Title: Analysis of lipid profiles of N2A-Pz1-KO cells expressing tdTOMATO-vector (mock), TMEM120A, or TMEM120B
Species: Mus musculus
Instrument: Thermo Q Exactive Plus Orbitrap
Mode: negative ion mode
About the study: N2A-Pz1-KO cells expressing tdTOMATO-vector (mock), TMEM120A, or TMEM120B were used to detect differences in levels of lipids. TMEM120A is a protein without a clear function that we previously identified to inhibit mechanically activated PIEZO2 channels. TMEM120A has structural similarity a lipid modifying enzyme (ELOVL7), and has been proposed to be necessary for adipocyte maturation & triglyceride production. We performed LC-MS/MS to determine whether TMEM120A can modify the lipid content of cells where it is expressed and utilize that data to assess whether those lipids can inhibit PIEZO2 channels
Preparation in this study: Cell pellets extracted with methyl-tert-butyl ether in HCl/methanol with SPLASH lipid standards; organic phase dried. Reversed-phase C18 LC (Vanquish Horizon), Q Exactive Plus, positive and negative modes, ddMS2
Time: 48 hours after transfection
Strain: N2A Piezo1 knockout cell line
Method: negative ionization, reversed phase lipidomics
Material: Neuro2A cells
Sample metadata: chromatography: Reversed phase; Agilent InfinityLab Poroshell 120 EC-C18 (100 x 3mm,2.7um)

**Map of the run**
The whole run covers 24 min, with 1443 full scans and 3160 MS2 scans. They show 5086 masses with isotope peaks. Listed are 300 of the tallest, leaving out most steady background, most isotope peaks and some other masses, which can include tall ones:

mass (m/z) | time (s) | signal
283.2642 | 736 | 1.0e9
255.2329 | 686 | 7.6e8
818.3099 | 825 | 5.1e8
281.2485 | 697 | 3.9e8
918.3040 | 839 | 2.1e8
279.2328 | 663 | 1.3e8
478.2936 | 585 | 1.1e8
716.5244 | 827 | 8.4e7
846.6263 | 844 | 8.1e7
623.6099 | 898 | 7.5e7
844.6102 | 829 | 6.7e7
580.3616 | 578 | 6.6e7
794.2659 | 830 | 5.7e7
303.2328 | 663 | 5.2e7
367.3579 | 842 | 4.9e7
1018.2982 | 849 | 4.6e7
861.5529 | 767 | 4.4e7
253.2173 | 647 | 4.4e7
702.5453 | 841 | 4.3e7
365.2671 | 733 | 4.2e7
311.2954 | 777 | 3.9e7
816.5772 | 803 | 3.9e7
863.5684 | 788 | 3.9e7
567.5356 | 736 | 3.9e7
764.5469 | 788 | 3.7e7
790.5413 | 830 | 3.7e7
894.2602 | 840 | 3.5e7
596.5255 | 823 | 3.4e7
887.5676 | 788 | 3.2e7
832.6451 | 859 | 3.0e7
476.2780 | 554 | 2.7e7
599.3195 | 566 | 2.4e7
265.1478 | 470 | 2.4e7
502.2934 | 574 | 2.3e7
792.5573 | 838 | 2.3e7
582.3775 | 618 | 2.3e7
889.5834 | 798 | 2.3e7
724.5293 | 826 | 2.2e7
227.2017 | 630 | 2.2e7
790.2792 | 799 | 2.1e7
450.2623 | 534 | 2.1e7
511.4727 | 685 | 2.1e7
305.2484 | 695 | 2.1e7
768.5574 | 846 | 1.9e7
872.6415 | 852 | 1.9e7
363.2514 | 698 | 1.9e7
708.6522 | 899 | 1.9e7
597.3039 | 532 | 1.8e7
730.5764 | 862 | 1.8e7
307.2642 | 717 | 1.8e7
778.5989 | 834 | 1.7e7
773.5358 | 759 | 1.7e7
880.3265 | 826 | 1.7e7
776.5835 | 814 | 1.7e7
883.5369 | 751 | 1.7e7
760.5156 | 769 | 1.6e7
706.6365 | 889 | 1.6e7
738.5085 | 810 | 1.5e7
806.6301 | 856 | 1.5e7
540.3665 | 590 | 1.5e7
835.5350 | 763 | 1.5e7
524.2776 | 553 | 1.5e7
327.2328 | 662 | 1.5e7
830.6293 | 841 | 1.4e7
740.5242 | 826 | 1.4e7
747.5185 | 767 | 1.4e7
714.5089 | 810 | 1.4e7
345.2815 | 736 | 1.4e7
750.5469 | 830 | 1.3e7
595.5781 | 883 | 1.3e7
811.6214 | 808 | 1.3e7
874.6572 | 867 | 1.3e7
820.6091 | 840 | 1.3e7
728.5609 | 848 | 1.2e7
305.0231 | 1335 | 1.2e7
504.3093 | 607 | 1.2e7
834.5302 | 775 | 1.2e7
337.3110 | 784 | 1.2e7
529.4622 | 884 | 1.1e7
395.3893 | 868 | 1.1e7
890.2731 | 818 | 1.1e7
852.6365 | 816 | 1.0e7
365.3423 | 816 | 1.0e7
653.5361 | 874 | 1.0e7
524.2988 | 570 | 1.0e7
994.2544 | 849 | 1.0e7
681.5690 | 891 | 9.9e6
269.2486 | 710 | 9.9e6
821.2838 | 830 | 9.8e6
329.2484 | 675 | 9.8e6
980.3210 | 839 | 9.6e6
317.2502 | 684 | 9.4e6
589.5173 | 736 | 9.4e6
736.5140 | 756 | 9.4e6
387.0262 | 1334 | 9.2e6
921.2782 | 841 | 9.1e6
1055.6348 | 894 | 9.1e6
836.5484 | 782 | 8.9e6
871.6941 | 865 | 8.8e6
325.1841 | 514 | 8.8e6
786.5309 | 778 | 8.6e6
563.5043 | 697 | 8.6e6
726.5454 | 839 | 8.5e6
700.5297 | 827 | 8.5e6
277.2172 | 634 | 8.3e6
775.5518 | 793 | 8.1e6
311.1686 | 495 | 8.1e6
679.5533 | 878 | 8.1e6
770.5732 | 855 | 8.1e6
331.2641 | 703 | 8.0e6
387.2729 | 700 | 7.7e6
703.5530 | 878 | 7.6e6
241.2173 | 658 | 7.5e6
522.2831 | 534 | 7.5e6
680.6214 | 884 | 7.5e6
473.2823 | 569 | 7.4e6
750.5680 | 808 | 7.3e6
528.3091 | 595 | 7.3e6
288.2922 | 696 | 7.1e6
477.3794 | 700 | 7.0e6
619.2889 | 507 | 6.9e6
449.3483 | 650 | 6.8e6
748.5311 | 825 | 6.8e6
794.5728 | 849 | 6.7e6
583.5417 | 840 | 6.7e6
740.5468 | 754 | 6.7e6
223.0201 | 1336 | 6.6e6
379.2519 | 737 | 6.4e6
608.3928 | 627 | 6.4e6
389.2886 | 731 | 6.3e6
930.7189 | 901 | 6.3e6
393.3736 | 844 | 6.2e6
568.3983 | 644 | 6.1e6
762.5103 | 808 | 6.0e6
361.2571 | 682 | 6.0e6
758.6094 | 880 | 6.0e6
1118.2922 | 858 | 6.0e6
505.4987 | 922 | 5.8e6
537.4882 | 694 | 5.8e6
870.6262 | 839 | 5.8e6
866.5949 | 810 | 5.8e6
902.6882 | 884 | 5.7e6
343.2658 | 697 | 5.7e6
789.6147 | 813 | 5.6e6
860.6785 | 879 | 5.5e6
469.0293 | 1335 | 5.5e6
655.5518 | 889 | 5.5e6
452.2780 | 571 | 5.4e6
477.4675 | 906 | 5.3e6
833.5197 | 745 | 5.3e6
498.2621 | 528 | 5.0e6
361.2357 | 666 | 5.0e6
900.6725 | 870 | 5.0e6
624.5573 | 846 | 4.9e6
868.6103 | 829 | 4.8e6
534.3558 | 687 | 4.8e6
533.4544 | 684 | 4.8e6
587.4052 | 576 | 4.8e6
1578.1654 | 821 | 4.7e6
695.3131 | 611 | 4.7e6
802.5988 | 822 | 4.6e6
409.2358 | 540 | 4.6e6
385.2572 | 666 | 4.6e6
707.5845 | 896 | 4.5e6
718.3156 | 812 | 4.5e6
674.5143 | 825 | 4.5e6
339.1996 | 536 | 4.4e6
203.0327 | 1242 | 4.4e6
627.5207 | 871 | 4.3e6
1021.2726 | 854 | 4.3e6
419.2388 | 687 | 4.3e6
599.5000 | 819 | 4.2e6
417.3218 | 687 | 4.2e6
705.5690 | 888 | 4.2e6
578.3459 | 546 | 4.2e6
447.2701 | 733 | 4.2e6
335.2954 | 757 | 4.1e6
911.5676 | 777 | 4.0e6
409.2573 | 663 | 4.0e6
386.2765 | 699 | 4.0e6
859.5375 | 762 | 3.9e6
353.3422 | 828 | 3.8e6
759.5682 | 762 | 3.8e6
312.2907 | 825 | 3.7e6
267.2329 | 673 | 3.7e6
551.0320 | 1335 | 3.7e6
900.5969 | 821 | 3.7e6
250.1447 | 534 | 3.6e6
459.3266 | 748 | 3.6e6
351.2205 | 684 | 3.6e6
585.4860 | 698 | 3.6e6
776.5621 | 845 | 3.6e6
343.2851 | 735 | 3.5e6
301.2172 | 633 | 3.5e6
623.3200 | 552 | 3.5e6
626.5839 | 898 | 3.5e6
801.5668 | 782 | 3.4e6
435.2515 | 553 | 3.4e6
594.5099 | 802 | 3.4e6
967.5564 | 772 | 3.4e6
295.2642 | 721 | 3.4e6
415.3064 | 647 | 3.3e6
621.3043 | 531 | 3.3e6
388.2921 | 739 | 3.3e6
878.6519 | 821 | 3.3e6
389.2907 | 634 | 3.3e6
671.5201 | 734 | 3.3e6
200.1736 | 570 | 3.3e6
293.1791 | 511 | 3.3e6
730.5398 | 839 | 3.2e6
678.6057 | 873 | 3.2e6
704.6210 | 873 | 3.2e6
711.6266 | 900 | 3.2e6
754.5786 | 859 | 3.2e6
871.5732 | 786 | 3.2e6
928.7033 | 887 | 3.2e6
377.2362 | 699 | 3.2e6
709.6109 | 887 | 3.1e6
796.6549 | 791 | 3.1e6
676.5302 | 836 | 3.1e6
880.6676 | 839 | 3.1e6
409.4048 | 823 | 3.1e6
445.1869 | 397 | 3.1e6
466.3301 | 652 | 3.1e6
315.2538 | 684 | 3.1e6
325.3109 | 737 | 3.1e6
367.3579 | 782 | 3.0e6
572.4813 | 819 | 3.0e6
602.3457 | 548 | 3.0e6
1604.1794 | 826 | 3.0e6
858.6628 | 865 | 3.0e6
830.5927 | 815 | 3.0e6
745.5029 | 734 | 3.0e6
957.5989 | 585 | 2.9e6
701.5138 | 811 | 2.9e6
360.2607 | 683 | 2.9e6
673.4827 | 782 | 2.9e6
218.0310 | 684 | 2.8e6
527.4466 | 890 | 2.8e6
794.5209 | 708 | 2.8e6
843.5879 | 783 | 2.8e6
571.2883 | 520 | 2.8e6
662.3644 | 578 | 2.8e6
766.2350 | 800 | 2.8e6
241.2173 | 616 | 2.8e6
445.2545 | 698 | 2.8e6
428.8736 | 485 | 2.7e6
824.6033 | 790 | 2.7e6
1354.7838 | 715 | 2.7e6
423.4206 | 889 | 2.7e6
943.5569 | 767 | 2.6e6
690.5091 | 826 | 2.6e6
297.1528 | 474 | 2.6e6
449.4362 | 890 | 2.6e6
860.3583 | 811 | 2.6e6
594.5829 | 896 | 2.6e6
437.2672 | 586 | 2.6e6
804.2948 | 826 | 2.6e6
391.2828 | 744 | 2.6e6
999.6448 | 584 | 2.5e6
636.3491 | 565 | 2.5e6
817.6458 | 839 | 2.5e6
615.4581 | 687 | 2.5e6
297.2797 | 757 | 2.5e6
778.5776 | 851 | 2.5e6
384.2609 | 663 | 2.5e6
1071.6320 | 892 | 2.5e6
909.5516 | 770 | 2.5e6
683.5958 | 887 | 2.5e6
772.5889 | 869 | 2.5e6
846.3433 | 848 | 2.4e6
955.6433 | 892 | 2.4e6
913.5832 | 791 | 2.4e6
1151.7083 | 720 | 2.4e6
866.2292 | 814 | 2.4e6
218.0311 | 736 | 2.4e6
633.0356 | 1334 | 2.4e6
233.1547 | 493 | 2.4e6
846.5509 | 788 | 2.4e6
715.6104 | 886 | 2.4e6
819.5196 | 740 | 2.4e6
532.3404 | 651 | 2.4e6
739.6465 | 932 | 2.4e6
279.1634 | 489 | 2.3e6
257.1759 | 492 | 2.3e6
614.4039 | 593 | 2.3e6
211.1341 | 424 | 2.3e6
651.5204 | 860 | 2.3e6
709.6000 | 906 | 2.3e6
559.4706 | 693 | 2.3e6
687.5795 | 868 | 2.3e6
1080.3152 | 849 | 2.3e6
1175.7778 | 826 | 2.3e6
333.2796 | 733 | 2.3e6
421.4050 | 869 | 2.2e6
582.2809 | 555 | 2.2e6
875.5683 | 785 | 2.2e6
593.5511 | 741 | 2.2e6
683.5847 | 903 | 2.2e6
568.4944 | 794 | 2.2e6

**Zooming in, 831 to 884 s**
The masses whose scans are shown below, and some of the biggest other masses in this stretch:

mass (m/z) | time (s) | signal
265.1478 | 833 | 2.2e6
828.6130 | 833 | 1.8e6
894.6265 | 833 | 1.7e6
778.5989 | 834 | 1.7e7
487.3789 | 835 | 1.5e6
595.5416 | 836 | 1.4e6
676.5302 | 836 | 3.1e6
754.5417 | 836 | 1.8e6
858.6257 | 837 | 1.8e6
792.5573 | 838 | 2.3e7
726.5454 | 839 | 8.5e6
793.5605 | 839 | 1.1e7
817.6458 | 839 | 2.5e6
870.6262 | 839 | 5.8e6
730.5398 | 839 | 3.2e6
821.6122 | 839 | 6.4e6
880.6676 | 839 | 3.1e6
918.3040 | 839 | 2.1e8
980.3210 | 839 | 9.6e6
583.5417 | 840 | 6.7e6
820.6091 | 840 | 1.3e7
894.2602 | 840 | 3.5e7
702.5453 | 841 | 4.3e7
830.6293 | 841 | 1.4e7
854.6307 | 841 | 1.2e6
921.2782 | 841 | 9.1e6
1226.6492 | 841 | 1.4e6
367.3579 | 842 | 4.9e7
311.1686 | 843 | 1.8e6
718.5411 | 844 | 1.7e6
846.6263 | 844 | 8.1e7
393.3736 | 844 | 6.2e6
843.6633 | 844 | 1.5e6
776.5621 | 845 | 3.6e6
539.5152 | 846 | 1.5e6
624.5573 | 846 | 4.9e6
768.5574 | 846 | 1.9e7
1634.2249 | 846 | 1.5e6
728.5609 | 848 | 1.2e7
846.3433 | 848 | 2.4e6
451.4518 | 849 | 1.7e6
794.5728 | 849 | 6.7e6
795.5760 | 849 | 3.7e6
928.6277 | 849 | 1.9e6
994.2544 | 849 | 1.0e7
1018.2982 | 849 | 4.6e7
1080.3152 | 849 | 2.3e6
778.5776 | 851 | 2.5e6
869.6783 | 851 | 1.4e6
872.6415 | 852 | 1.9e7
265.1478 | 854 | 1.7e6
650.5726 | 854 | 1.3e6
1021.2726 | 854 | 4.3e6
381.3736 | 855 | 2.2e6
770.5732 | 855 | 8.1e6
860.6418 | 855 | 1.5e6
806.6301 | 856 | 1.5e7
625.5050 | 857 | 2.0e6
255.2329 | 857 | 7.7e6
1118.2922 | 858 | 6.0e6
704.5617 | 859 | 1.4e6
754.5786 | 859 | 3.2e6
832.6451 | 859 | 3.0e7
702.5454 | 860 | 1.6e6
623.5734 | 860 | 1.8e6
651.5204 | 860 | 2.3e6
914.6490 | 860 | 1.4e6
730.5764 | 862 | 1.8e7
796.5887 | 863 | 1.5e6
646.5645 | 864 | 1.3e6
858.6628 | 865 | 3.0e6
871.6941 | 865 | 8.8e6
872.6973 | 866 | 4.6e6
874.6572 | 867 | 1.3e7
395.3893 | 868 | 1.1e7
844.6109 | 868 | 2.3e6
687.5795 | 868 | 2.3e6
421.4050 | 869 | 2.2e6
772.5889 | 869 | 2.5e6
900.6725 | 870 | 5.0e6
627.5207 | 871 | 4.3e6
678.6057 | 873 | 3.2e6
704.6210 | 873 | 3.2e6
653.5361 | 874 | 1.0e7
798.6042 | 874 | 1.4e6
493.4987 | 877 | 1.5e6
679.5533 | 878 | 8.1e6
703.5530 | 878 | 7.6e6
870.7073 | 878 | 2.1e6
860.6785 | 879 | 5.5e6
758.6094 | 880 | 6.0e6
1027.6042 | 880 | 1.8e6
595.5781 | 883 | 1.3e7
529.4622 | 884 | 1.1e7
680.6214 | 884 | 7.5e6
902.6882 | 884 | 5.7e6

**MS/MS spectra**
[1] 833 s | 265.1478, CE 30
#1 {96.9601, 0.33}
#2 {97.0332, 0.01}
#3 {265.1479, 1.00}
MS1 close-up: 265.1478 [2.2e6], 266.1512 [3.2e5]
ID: Likely Dodecyl sulfate, CCCCCCCCCCCCOS(=O)(=O)O or a close isomer (C12H26O4S, [M-H]-). Estimated probability 0.73.
Peaks:
  96.9601 HO4S-
  265.1479 C12H25O4S- (precursor)

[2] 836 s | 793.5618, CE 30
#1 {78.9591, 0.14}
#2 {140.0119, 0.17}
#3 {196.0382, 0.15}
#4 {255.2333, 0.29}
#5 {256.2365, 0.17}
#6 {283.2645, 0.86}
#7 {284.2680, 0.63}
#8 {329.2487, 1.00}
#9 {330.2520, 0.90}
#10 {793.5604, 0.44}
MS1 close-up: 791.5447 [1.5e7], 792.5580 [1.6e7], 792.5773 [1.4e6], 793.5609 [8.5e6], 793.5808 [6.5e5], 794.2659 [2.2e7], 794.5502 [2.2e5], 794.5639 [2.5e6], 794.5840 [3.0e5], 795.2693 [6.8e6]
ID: Likely the lipid PE 40:5 (C45H80NO8P, [M-H]-). The selected precursor is its M+1 isotope peak. Estimated probability 0.82.

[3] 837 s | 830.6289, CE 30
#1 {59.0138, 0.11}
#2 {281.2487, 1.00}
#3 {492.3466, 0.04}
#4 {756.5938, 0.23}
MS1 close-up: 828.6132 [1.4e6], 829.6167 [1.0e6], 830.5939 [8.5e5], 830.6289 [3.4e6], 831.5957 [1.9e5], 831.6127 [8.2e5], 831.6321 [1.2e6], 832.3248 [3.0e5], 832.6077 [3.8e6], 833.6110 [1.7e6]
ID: C46H89NO9P-; most likely C44H86NO7P as [M+CH3COO]-. No structure assigned. Estimated probability 0.96. Likely class: Glycerophospholipids.
Peaks:
  59.0138 C2H3O2-
  281.2487 C18H33O2-

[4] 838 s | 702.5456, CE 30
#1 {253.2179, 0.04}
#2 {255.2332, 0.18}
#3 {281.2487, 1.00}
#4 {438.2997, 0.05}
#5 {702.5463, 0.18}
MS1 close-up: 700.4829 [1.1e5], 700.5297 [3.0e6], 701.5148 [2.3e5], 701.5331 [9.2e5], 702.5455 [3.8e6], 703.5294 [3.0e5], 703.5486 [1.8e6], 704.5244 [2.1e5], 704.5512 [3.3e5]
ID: C39H77NO7P-; most likely C39H78NO7P as [M-H]-. No structure assigned. Estimated probability 1.00.
Peaks:
  253.2179 C16H29O2-
  255.2332 C16H31O2-
  281.2487 C18H33O2-
  438.2997 C21H45NO6P-
  702.5463 C39H77NO7P- (precursor)

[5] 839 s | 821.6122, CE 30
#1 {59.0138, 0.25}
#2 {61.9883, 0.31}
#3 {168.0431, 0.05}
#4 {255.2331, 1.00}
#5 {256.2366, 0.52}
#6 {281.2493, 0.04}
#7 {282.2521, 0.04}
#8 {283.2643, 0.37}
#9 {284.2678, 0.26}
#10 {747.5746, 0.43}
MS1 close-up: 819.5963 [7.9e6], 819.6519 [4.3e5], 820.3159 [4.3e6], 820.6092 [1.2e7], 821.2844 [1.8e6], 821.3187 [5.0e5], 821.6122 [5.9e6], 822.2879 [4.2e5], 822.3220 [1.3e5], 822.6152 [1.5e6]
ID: Composition C44H87NO10P-; not identified further. The selected precursor is its M+1 isotope peak. Estimated probability 0.98.

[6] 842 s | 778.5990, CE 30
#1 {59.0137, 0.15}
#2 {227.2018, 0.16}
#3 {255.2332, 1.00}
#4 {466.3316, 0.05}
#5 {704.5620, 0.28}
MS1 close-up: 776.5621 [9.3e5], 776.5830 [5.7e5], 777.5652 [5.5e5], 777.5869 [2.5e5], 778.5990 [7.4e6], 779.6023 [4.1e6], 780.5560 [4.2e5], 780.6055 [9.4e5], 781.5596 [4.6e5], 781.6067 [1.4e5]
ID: C42H85NO9P-; most likely C40H82NO7P as [M+CH3COO]-. No structure assigned. Estimated probability 0.93.
Peaks:
  59.0137 C2H3O2-
  227.2018 C14H27O2-
  255.2332 C16H31O2-
  466.3316 C23H49NO6P-
  704.5620 C39H79NO7P- (C3H6O2 lost)

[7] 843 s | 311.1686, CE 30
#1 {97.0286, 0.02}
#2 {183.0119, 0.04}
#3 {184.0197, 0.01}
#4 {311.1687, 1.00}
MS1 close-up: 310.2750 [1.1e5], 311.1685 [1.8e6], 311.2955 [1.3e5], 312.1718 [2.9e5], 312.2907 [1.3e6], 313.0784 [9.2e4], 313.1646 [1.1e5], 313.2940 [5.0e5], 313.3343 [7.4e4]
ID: Tentatively 4-undecan-3-ylbenzenesulfonic acid, CCCCCCCCC(CC)c1ccc(S(=O)(=O)O)cc1 or a related isomer (C17H28O3S, [M-H]-). Estimated probability 0.51. Likely class: Benzene and substituted derivatives.
Structure candidates for C17H28O3S [M-H]-, most likely first:
  4-undecan-3-ylbenzenesulfonic acid, CCCCCCCCC(CC)c1ccc(S(=O)(=O)O)cc1: 0.07
  4-undecan-2-ylbenzenesulfonic acid, CCCCCCCCCC(C)c1ccc(S(=O)(=O)O)cc1: 0.06
  C11-LAS, CCCCCCC(CCCC)c1ccc(S(=O)(=O)O)cc1: 0.03
  something else: 0.84
Peaks:
  97.0286 C5H5O2-
  183.0119 C8H7O3S-
  184.0197 C8H8O3S-•
  311.1687 C17H27O3S- (precursor)

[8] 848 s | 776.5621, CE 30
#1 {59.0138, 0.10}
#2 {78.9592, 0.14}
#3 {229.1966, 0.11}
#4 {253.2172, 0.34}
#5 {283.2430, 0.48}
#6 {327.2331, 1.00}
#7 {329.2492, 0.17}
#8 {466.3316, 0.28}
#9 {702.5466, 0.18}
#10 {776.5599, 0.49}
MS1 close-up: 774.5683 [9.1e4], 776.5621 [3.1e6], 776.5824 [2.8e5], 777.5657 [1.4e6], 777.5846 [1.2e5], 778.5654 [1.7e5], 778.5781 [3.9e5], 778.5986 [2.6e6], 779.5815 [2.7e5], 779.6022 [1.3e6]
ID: Tentatively the lipid PE O-40:6 (C45H80NO7P, [M-H]-). Estimated probability 0.60.
Peaks:
  59.0138 C2H3O2-
  78.9592 O3P-
  229.1966 C17H25-
  253.2172 C16H29O2-
  283.2430 C21H31-
  329.2492 C22H33O2-
  776.5599 C45H79NO7P- (precursor)

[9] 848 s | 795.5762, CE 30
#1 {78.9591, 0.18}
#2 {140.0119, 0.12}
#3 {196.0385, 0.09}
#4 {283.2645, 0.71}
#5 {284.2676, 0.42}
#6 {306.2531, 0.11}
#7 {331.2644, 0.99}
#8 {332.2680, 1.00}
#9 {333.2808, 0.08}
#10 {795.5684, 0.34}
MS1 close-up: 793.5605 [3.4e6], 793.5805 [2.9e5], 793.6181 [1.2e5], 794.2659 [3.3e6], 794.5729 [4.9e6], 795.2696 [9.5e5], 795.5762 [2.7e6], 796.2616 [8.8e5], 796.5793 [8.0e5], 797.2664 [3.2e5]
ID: Composition C45H81NO8P-; not identified further. The selected precursor is its M+1 isotope peak. Estimated probability 0.98.

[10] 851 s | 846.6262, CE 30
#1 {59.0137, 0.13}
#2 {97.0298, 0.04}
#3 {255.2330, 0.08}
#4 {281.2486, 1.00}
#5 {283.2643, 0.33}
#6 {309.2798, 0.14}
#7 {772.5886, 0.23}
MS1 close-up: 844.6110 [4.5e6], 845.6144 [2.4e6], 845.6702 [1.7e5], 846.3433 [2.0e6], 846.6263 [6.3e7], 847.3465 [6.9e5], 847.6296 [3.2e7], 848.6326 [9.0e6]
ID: phosphatidylcholine; PC 18:0_18:1; C44H86NO8P; [M+CH3COO]-.
Peaks:
  59.0137 C2H3O2-
  255.2330 C16H31O2-
  281.2486 C18H33O2-
  283.2643 C18H35O2-
  309.2798 C20H37O2-

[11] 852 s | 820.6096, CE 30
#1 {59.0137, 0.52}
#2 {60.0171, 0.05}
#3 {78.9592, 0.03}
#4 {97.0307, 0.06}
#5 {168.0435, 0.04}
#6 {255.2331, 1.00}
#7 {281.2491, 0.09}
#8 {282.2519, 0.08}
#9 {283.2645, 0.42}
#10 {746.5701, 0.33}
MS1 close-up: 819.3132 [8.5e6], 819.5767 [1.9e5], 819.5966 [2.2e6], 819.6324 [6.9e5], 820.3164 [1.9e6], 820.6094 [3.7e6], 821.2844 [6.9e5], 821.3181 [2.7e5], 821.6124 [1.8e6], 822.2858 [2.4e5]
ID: phosphatidylcholine; PC 16:0_18:0; C42H84NO8P; [M+CH3COO]-. Branching and the place of the chain on the backbone are not determined.
Peaks:
  59.0137 C2H3O2-
  97.0307 C5H5O2-
  255.2331 C16H31O2-
  281.2491 C18H33O2-
  283.2645 C18H35O2-
  746.5701 C41H81NO8P- (C3H6O2 lost)

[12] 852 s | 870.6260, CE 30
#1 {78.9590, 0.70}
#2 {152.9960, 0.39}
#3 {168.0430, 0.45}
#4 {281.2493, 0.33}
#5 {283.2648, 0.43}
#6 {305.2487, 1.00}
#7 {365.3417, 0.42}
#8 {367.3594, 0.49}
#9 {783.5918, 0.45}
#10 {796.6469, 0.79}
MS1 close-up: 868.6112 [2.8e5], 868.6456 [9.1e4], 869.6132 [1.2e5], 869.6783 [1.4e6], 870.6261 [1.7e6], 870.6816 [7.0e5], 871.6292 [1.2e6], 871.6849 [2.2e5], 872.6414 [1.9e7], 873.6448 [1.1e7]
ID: Lipid: PS 42:2 (C48H90NO10P, [M-H]-).
Peaks:
  78.9590 O3P-
  152.9960 C3H6O5P-
  168.0430 C4H11NO4P-
  281.2493 C18H33O2-
  283.2648 C18H35O2-
  305.2487 C20H33O2-
  365.3417 C24H45O2-
  367.3594 C24H47O2-
  783.5918 C45H84O8P- (C3H5NO2 lost)

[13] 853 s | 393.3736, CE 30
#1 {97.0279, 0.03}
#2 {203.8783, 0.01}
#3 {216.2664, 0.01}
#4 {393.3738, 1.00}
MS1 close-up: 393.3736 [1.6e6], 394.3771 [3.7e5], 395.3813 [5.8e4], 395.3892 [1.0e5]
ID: Best ion formula, uncertain: C26H49O2-.

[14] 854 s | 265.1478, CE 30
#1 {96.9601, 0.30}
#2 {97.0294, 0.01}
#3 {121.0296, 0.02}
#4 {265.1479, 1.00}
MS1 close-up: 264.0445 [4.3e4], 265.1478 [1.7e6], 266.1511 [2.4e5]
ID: Likely Dodecyl sulfate, CCCCCCCCCCCCOS(=O)(=O)O or a close isomer (C12H26O4S, [M-H]-). Estimated probability 0.74.
Peaks:
  96.9601 HO4S-
  265.1479 C12H25O4S- (precursor)

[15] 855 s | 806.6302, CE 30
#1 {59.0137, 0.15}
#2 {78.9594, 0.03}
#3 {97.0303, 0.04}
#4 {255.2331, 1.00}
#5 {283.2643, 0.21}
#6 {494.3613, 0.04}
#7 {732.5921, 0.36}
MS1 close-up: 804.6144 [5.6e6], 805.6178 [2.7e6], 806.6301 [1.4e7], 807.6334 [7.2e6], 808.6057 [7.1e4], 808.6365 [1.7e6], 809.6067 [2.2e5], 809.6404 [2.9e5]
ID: C44H89NO9P-; most likely C42H86NO7P as [M+CH3COO]-. No structure assigned. Estimated probability 0.97. Likely class: Glycerophospholipids.
Peaks:
  59.0137 C2H3O2-
  255.2331 C16H31O2-
  283.2643 C18H35O2-
  732.5921 C41H83NO7P- (C3H6O2 lost)

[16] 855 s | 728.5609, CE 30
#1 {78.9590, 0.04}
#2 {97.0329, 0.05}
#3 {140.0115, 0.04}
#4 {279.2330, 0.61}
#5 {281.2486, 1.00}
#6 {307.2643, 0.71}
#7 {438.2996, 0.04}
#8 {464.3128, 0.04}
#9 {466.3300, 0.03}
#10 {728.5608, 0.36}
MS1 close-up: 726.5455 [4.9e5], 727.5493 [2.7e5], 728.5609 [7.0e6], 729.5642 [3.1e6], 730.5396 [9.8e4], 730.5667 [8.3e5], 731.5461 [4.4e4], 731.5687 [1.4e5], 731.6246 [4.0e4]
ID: C41H79NO7P-; most likely C41H80NO7P as [M-H]-. No structure assigned. Estimated probability 0.94.
Peaks:
  279.2330 C18H31O2-
  281.2486 C18H33O2-
  307.2643 C20H35O2-
  728.5608 C41H79NO7P- (precursor)

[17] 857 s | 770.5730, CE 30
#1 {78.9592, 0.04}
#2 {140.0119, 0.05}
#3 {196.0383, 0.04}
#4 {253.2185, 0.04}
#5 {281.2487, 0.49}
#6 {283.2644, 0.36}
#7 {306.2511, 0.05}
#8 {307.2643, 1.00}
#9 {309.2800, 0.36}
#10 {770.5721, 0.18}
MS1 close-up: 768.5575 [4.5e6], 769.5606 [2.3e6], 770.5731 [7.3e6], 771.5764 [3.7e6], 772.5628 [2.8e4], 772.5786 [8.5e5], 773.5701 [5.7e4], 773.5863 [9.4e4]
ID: [M-H]- of PE 38:2, C43H82NO8P (rule-based lipid annotation).
Peaks:
  78.9592 O3P-
  140.0119 C2H7NO4P-
  253.2185 C16H29O2-
  281.2487 C18H33O2-
  283.2644 C18H35O2-
  307.2643 C20H35O2-
  309.2800 C20H37O2-
  770.5721 C43H81NO8P- (precursor)

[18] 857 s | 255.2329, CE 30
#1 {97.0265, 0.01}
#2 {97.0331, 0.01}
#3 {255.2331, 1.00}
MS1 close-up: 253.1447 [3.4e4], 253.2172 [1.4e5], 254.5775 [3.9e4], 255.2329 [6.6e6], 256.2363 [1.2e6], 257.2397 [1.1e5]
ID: Composition C16H31O2-; not identified further. May be an in-source fragment.

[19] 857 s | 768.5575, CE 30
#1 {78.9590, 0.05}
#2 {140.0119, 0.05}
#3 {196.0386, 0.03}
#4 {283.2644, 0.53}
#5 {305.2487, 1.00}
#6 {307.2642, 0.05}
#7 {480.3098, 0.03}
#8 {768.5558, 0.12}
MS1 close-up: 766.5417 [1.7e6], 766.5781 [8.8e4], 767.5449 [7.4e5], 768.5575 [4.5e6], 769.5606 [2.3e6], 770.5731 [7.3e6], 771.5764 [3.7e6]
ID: [M-H]- of PE 18:0_20:3, C43H80NO8P (rule-based lipid annotation).
Peaks:
  78.9590 O3P-
  140.0119 C2H7NO4P-
  283.2644 C18H35O2-
  305.2487 C20H33O2-
  307.2642 C20H35O2-
  768.5558 C43H79NO8P- (precursor)

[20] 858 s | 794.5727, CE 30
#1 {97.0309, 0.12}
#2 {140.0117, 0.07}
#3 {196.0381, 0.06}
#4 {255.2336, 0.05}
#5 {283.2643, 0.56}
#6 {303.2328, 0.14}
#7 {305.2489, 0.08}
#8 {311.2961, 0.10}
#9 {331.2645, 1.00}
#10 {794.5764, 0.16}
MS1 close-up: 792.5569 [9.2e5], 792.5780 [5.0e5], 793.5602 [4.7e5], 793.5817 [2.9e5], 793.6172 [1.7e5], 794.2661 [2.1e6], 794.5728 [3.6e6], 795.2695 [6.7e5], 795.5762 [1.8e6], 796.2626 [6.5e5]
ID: [M-H]- of PE 18:0_22:4, C45H82NO8P (rule-based lipid annotation).
Peaks:
  140.0117 C2H7NO4P-
  196.0381 C5H11NO5P-
  255.2336 C16H31O2-
  283.2643 C18H35O2-
  303.2328 C20H31O2-
  305.2489 C20H33O2-
  311.2961 C20H39O2-
  331.2645 C22H35O2-
  794.5764 C45H81NO8P- (precursor)

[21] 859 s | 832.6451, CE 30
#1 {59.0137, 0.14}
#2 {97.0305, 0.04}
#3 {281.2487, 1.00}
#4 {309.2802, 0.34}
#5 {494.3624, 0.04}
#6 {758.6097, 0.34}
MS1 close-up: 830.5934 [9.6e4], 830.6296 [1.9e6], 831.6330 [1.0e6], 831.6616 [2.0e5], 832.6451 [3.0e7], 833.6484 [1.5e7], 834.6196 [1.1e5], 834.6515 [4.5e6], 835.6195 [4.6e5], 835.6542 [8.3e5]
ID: Tentatively the lipid PC O-36:1 (C44H88NO7P, [M+CH3COO]-). Estimated probability 0.54.
Peaks:
  59.0137 C2H3O2-
  97.0305 C5H5O2-
  281.2487 C18H33O2-
  309.2802 C20H37O2-

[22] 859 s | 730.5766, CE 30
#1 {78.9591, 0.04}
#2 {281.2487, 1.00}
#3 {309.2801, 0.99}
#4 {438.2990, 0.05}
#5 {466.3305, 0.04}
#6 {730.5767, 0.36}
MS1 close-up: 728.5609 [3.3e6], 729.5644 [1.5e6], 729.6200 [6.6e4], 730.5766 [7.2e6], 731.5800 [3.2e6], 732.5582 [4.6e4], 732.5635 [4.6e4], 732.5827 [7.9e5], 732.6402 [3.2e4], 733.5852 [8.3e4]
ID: C41H81NO7P-; most likely C41H82NO7P as [M-H]-. No structure assigned. Estimated probability 0.99.
Peaks:
  281.2487 C18H33O2-
  309.2801 C20H37O2-
  438.2990 C21H45NO6P-
  466.3305 C23H49NO6P-
  730.5767 C41H81NO7P- (precursor)

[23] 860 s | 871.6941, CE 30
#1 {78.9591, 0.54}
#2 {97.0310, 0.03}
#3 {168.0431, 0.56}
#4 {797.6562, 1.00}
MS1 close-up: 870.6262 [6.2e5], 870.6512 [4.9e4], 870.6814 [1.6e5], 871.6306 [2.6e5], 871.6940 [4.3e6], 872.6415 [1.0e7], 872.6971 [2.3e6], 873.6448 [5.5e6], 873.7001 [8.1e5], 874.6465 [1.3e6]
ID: C49H96N2O8P-; most likely C47H93N2O6P as [M+CH3COO]-. No structure assigned. Estimated probability 0.99.
Peaks:
  78.9591 O3P-
  168.0431 C4H11NO4P-
  797.6562 C46H90N2O6P- (C3H6O2 lost)

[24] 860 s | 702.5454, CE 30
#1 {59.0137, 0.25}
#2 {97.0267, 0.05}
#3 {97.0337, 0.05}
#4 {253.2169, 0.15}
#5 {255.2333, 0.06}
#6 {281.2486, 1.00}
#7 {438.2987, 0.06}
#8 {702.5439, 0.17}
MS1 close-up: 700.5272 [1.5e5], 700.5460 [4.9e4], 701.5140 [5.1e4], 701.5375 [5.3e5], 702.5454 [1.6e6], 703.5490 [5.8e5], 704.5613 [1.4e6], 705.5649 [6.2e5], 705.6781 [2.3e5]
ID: Composition C39H77NO7P-; not identified further. Estimated probability 1.00.
Peaks:
  59.0137 C2H3O2-
  253.2169 C16H29O2-
  255.2333 C16H31O2-
  281.2486 C18H33O2-
  438.2987 C21H45NO6P-
  702.5439 C39H77NO7P- (precursor)

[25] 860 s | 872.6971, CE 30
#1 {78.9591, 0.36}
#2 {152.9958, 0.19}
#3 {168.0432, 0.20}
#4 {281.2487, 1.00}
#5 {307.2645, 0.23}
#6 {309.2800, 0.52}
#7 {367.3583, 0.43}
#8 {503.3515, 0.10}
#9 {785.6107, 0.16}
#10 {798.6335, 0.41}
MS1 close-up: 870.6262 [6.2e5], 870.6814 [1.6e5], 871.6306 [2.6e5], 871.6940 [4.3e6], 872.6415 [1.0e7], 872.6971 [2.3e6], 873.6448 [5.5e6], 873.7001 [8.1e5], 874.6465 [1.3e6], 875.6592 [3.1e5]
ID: C49H96N2O8P-; most likely C47H93N2O6P as [M+CH3COO]-. No structure assigned. The selected precursor is its M+1 isotope peak. Estimated probability 0.91. The spectrum may be mixed.

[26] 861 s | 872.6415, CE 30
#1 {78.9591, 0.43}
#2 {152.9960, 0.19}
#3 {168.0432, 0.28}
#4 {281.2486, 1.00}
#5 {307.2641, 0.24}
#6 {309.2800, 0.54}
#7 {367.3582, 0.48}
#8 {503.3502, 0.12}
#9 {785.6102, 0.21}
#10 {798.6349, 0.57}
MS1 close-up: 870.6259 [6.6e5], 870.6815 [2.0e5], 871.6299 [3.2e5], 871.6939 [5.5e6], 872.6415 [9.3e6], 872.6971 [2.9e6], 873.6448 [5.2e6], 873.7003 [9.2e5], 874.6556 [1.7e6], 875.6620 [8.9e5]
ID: Level 3: PS 18:1_24:0 | C48H92NO10P | [M-H]-. Double-bond positions are not determined.
Peaks:
  78.9591 O3P-
  152.9960 C3H6O5P-
  168.0432 C4H11NO4P-
  281.2486 C18H33O2-
  307.2641 C20H35O2-
  309.2800 C20H37O2-
  367.3582 C24H47O2-
  503.3502 C27H52O6P-
  798.6349 C46H89NO7P- (C2H2O3 lost)

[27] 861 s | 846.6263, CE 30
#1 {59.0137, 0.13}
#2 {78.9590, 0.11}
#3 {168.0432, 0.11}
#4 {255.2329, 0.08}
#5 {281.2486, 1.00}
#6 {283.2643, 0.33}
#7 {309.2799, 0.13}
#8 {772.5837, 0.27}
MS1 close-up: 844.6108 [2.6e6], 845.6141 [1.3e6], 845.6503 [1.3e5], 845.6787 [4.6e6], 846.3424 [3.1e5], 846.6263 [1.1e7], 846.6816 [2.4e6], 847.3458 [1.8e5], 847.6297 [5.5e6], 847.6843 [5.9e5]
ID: PC 18:0_18:1, C44H86NO8P, [M+CH3COO]-; phosphatidylcholine by its class-specific fragments. Double-bond positions are not determined.
Peaks:
  59.0137 C2H3O2-
  78.9590 O3P-
  168.0432 C4H11NO4P-
  255.2329 C16H31O2-
  281.2486 C18H33O2-
  283.2643 C18H35O2-
  309.2799 C20H37O2-
  772.5837 C43H83NO8P- (C3H6O2 lost)

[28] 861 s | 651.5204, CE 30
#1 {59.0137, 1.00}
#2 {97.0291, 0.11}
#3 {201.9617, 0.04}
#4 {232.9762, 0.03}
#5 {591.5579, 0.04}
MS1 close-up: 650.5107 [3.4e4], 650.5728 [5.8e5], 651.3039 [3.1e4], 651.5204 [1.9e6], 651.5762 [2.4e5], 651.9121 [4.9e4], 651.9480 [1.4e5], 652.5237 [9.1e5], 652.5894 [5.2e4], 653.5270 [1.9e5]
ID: Best ion formula, uncertain: C39H71O7-. This scan alone may not settle the call. Estimated probability 0.71.
Peaks:
  59.0137 C2H3O2-
  97.0291 C5H5O2-

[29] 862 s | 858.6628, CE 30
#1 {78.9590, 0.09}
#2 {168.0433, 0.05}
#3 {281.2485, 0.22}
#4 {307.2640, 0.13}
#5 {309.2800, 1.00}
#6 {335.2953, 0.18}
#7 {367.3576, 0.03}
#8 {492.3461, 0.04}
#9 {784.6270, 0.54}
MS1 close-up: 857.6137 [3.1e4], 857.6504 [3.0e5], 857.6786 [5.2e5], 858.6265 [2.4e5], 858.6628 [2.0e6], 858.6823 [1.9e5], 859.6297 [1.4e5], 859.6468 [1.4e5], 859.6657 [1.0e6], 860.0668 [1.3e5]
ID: Composition C48H93NO9P-; not identified further. Estimated probability 0.92.
Peaks:
  78.9590 O3P-
  168.0433 C4H11NO4P-
  281.2485 C18H33O2-
  307.2640 C20H35O2-
  309.2800 C20H37O2-
  335.2953 C22H39O2-
  492.3461 C25H51NO6P-

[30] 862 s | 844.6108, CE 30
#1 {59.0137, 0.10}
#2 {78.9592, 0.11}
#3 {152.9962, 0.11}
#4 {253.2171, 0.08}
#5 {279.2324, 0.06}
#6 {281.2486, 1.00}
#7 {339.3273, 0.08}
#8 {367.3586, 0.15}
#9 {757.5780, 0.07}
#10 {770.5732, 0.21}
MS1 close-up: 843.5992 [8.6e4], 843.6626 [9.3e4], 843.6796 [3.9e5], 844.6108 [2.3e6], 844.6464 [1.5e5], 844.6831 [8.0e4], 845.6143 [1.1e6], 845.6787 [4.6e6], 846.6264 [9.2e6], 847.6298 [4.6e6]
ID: Composition C46H87NO10P-; not identified further. Estimated probability 0.97.
Peaks:
  59.0137 C2H3O2-
  78.9592 O3P-
  152.9962 C3H6O5P-
  253.2171 C16H29O2-
  279.2324 C18H31O2-
  281.2486 C18H33O2-
  339.3273 C22H43O2-
  367.3586 C24H47O2-

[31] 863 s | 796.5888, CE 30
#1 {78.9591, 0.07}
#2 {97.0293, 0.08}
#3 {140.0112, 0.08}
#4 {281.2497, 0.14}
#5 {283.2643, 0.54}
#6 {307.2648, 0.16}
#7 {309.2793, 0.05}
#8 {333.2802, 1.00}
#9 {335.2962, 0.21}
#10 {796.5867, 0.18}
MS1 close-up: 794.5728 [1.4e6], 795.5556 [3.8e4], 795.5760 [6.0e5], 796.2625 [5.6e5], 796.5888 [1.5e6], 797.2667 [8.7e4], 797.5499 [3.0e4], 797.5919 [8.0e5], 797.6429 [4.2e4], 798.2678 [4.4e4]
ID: Lipid: PE 18:0_22:3 (C45H84NO8P, [M-H]-).
Peaks:
  78.9591 O3P-
  97.0293 C5H5O2-
  140.0112 C2H7NO4P-
  281.2497 C18H33O2-
  283.2643 C18H35O2-
  307.2648 C20H35O2-
  309.2793 C20H37O2-
  333.2802 C22H37O2-
  335.2962 C22H39O2-
  796.5867 C45H83NO8P- (precursor)

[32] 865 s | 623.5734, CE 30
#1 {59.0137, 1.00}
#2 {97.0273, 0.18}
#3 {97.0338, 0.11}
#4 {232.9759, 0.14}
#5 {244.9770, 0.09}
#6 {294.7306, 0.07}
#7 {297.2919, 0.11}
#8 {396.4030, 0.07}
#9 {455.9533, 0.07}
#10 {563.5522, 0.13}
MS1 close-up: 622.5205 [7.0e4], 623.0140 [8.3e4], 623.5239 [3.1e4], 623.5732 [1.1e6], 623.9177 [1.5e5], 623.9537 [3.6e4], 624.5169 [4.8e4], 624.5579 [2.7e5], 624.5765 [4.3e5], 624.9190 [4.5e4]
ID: Best ion formula, uncertain: C38H75N2O4-. Estimated probability 0.75.
Peaks:
  59.0137 C2H3O2-
  297.2919 C18H37N2O-
  563.5522 C36H71N2O2- (C2H4O2 lost)

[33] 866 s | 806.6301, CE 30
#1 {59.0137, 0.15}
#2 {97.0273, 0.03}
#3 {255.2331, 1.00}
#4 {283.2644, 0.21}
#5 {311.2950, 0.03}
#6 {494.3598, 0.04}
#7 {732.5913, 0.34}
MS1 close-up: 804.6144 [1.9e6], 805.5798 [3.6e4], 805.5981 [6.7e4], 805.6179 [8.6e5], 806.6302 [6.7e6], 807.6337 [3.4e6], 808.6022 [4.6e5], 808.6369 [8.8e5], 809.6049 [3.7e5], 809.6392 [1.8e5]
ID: C44H89NO9P-; most likely C42H86NO7P as [M+CH3COO]-. No structure assigned. Estimated probability 0.96.
Peaks:
  59.0137 C2H3O2-
  255.2331 C16H31O2-
  283.2644 C18H35O2-
  732.5913 C41H83NO7P- (C3H6O2 lost)

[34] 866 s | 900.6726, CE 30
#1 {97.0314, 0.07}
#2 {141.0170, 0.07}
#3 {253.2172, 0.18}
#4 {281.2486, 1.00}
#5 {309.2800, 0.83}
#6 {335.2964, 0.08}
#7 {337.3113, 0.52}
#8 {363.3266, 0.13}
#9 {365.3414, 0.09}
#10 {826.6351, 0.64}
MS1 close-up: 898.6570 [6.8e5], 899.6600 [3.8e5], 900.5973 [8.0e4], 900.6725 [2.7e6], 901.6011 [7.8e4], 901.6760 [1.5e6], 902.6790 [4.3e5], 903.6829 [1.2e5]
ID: PC 40:2, C48H92NO8P, [M+CH3COO]-; phosphatidylcholine by its class-specific fragments.
Peaks:
  253.2172 C16H29O2-
  281.2486 C18H33O2-
  309.2800 C20H37O2-
  335.2964 C22H39O2-
  337.3113 C22H41O2-
  363.3266 C24H43O2-
  365.3414 C24H45O2-
  826.6351 C47H89NO8P- (C3H6O2 lost)

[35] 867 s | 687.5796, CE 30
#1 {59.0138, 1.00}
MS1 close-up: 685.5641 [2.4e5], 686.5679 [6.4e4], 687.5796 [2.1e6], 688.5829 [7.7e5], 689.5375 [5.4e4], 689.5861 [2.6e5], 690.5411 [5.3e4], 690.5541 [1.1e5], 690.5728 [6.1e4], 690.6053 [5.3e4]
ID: Fragments with one fitting formula: 59.0138 C2H3O2-. Formula candidates: C39H80N2O5P-, score 0.11. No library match.

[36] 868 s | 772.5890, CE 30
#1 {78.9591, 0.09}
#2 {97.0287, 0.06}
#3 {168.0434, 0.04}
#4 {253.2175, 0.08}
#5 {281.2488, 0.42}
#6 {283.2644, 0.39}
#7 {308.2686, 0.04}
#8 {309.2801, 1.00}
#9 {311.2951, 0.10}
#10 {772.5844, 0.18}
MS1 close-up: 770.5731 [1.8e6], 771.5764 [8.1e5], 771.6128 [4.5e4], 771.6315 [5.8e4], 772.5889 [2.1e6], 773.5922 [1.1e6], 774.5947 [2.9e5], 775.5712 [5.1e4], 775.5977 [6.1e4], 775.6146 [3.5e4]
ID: Level 3: PE 18:0_20:1 | C43H84NO8P | [M-H]-.
Peaks:
  78.9591 O3P-
  97.0287 C5H5O2-
  168.0434 C4H11NO4P-
  253.2175 C16H29O2-
  281.2488 C18H33O2-
  283.2644 C18H35O2-
  309.2801 C20H37O2-
  311.2951 C20H39O2-
  772.5844 C43H83NO8P- (precursor)

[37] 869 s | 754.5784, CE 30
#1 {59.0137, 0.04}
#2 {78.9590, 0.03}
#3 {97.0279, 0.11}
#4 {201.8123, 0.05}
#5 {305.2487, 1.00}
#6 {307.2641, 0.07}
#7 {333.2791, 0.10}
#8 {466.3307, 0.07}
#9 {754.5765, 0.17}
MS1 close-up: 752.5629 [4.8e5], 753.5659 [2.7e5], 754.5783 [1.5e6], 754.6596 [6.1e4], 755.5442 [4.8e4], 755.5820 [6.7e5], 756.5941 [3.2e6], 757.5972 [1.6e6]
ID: C43H81NO7P-; most likely C43H82NO7P as [M-H]-. No structure assigned. Estimated probability 0.97.
Peaks:
  305.2487 C20H33O2-
  307.2641 C20H35O2-
  333.2791 C22H37O2-
  466.3307 C23H49NO6P-
  754.5765 C43H81NO7P- (precursor)

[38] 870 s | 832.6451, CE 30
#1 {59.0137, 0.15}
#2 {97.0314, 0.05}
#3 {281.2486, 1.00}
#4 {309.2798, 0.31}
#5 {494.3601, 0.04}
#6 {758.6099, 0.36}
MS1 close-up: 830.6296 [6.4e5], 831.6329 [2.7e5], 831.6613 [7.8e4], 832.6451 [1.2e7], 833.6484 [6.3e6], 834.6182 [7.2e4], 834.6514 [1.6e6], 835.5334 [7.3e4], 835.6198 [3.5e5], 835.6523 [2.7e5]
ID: Tentatively the lipid PC O-36:1 (C44H88NO7P, [M+CH3COO]-). Estimated probability 0.54.
Peaks:
  59.0137 C2H3O2-
  281.2486 C18H33O2-
  309.2798 C20H37O2-
  494.3601 C25H53NO6P-

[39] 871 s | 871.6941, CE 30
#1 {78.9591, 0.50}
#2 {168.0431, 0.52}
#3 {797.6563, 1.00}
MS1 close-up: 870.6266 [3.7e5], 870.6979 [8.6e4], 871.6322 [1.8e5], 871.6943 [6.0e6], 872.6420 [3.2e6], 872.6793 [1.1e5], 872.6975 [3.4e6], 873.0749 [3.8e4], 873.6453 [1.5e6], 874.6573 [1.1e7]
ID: C49H96N2O8P-; most likely C47H93N2O6P as [M+CH3COO]-. No structure assigned. Estimated probability 0.99.
Peaks:
  78.9591 O3P-
  168.0431 C4H11NO4P-
  797.6563 C46H90N2O6P- (C3H6O2 lost)

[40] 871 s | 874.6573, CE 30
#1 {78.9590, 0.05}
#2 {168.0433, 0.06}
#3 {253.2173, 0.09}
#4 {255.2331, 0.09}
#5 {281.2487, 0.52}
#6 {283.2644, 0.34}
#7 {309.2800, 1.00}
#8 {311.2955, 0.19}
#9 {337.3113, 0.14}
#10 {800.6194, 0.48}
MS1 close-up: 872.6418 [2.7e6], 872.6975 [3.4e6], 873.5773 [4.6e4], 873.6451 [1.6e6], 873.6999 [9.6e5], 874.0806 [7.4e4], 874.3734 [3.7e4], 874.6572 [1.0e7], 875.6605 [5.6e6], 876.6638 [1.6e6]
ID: phosphatidylcholine; PC 38:1; C46H90NO8P; [M+CH3COO]-.
Peaks:
  78.9590 O3P-
  168.0433 C4H11NO4P-
  253.2173 C16H29O2-
  255.2331 C16H31O2-
  281.2487 C18H33O2-
  283.2644 C18H35O2-
  309.2800 C20H37O2-
  311.2955 C20H39O2-
  337.3113 C22H41O2-
  800.6194 C45H87NO8P- (C3H6O2 lost)

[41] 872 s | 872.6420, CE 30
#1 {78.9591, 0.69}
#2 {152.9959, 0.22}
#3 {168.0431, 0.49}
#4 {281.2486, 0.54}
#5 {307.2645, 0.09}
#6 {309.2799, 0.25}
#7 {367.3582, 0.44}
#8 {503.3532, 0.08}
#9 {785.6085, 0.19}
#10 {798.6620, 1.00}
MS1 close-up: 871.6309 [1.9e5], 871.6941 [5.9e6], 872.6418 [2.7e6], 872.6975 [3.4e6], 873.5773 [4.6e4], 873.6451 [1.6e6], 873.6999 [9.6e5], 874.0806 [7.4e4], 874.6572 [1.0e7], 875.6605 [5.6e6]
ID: Composition C48H91NO10P-; not identified further. Estimated probability 0.97. The spectrum may be mixed.
Peaks:
  78.9591 O3P-
  152.9959 C3H6O5P-
  168.0431 C4H11NO4P-
  281.2486 C18H33O2-
  307.2645 C20H35O2-
  309.2799 C20H37O2-
  367.3582 C24H47O2-
  503.3532 C27H52O6P-
  785.6085 C45H86O8P- (C3H5NO2 lost)

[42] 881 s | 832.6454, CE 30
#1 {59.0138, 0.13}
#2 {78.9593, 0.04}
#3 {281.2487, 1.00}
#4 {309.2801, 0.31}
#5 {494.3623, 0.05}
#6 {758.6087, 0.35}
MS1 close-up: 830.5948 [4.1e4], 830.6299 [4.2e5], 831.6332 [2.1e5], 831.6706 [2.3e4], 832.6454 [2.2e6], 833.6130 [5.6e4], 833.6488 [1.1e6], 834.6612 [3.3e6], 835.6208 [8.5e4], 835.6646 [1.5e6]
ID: Tentatively the lipid PC O-36:1 (C44H88NO7P, [M+CH3COO]-). Estimated probability 0.54.
Peaks:
  59.0138 C2H3O2-
  78.9593 O3P-
  281.2487 C18H33O2-
  309.2801 C20H37O2-
  494.3623 C25H53NO6P-
  758.6087 C43H85NO7P- (C3H6O2 lost)

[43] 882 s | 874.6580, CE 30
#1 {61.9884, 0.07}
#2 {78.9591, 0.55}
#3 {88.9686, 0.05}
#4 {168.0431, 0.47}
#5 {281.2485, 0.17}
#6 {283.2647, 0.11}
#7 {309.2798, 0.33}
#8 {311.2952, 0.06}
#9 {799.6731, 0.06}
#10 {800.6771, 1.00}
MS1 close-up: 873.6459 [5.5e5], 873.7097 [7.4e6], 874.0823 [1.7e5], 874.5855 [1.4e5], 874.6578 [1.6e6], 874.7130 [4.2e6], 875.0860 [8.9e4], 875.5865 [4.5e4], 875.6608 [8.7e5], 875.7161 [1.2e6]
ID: Best ion formula, uncertain: C48H93NO10P-. Estimated probability 0.77. The spectrum may be mixed.
Peaks:
  78.9591 O3P-
  168.0431 C4H11NO4P-
  281.2485 C18H33O2-
  283.2647 C18H35O2-
  309.2798 C20H37O2-
  311.2952 C20H39O2-

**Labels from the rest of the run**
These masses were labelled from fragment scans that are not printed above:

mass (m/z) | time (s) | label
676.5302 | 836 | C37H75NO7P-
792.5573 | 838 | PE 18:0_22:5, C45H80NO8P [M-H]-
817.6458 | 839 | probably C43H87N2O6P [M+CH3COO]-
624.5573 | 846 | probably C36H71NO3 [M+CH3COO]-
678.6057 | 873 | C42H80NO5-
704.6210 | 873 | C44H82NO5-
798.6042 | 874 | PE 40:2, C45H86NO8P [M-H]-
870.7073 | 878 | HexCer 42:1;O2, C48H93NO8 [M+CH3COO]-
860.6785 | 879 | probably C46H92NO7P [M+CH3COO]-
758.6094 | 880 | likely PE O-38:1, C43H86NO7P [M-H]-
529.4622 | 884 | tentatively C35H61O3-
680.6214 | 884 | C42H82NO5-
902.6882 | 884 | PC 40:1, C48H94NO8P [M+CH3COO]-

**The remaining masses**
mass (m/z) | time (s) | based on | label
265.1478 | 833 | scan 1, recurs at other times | likely Dodecyl sulfate or an isomer, C12H26O4S [M-H]-, usually a lab contaminant (perhaps background, or a peak's tail)
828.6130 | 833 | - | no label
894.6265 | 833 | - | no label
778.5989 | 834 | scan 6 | probably C40H82NO7P [M+CH3COO]-
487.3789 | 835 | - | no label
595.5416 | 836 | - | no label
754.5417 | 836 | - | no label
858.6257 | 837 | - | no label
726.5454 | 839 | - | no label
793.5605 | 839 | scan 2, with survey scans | probably an isotope peak of 792.5573
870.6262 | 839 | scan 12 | PS 42:2, C48H90NO10P [M-H]-
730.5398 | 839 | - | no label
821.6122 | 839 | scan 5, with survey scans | probably an isotope peak of 820.6091
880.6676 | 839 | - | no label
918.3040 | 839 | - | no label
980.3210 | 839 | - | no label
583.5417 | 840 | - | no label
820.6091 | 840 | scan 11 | PC 16:0_18:0, C42H84NO8P [M+CH3COO]-
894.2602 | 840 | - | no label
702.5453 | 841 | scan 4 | probably C39H78NO7P [M-H]-
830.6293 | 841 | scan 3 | probably C44H86NO7P [M+CH3COO]-
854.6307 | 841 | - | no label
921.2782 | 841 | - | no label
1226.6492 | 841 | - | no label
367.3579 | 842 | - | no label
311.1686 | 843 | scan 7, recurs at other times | tentatively 4-undecan-3-ylbenzenesulfonic acid or an isomer, C17H28O3S [M-H]-, usually a lab contaminant (perhaps background, or a peak's tail)
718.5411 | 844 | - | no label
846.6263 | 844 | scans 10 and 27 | PC 18:0_18:1, C44H86NO8P [M+CH3COO]-
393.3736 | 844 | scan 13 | tentatively C26H49O2-
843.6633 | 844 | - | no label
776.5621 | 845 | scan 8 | tentatively PE O-40:6, C45H80NO7P [M-H]-
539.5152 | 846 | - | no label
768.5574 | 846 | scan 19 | PE 18:0_20:3, C43H80NO8P [M-H]-
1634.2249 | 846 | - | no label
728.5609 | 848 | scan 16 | probably C41H80NO7P [M-H]-
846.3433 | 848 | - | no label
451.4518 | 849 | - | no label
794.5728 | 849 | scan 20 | PE 18:0_22:4, C45H82NO8P [M-H]-
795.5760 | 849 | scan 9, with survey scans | probably an isotope peak of 794.5728
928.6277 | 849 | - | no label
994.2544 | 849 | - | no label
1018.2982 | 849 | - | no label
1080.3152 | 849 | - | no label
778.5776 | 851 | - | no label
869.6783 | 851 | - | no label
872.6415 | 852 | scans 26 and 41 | PS 18:1_24:0, C48H92NO10P [M-H]-
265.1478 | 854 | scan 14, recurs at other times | likely Dodecyl sulfate or an isomer, C12H26O4S [M-H]-, usually a lab contaminant (perhaps background, or a peak's tail)
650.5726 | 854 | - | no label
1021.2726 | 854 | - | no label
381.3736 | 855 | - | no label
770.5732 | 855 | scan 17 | PE 38:2, C43H82NO8P [M-H]-
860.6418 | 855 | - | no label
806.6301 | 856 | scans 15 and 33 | probably C42H86NO7P [M+CH3COO]-
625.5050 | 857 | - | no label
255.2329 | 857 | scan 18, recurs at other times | probably C16H31O2- (perhaps background, or a peak's tail)
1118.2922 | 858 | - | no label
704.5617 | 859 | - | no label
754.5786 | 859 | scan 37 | probably C43H82NO7P [M-H]-
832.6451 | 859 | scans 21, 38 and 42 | tentatively PC O-36:1, C44H88NO7P [M+CH3COO]-
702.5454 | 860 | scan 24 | C39H77NO7P-
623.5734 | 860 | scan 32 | tentatively C38H75N2O4-
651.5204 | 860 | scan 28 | tentatively C39H71O7-
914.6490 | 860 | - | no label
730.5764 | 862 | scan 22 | probably C41H82NO7P [M-H]-
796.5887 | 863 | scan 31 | PE 18:0_22:3, C45H84NO8P [M-H]-
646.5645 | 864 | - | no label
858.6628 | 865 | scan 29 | C48H93NO9P-
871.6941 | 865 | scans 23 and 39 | probably C47H93N2O6P [M+CH3COO]-
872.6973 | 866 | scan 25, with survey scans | probably an isotope peak of 871.6941
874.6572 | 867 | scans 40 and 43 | PC 38:1, C46H90NO8P [M+CH3COO]-
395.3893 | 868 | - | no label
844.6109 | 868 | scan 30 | C46H87NO10P-
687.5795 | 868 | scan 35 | no label
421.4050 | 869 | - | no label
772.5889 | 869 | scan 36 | PE 18:0_20:1, C43H84NO8P [M-H]-
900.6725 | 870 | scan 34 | PC 40:2, C48H92NO8P [M+CH3COO]-
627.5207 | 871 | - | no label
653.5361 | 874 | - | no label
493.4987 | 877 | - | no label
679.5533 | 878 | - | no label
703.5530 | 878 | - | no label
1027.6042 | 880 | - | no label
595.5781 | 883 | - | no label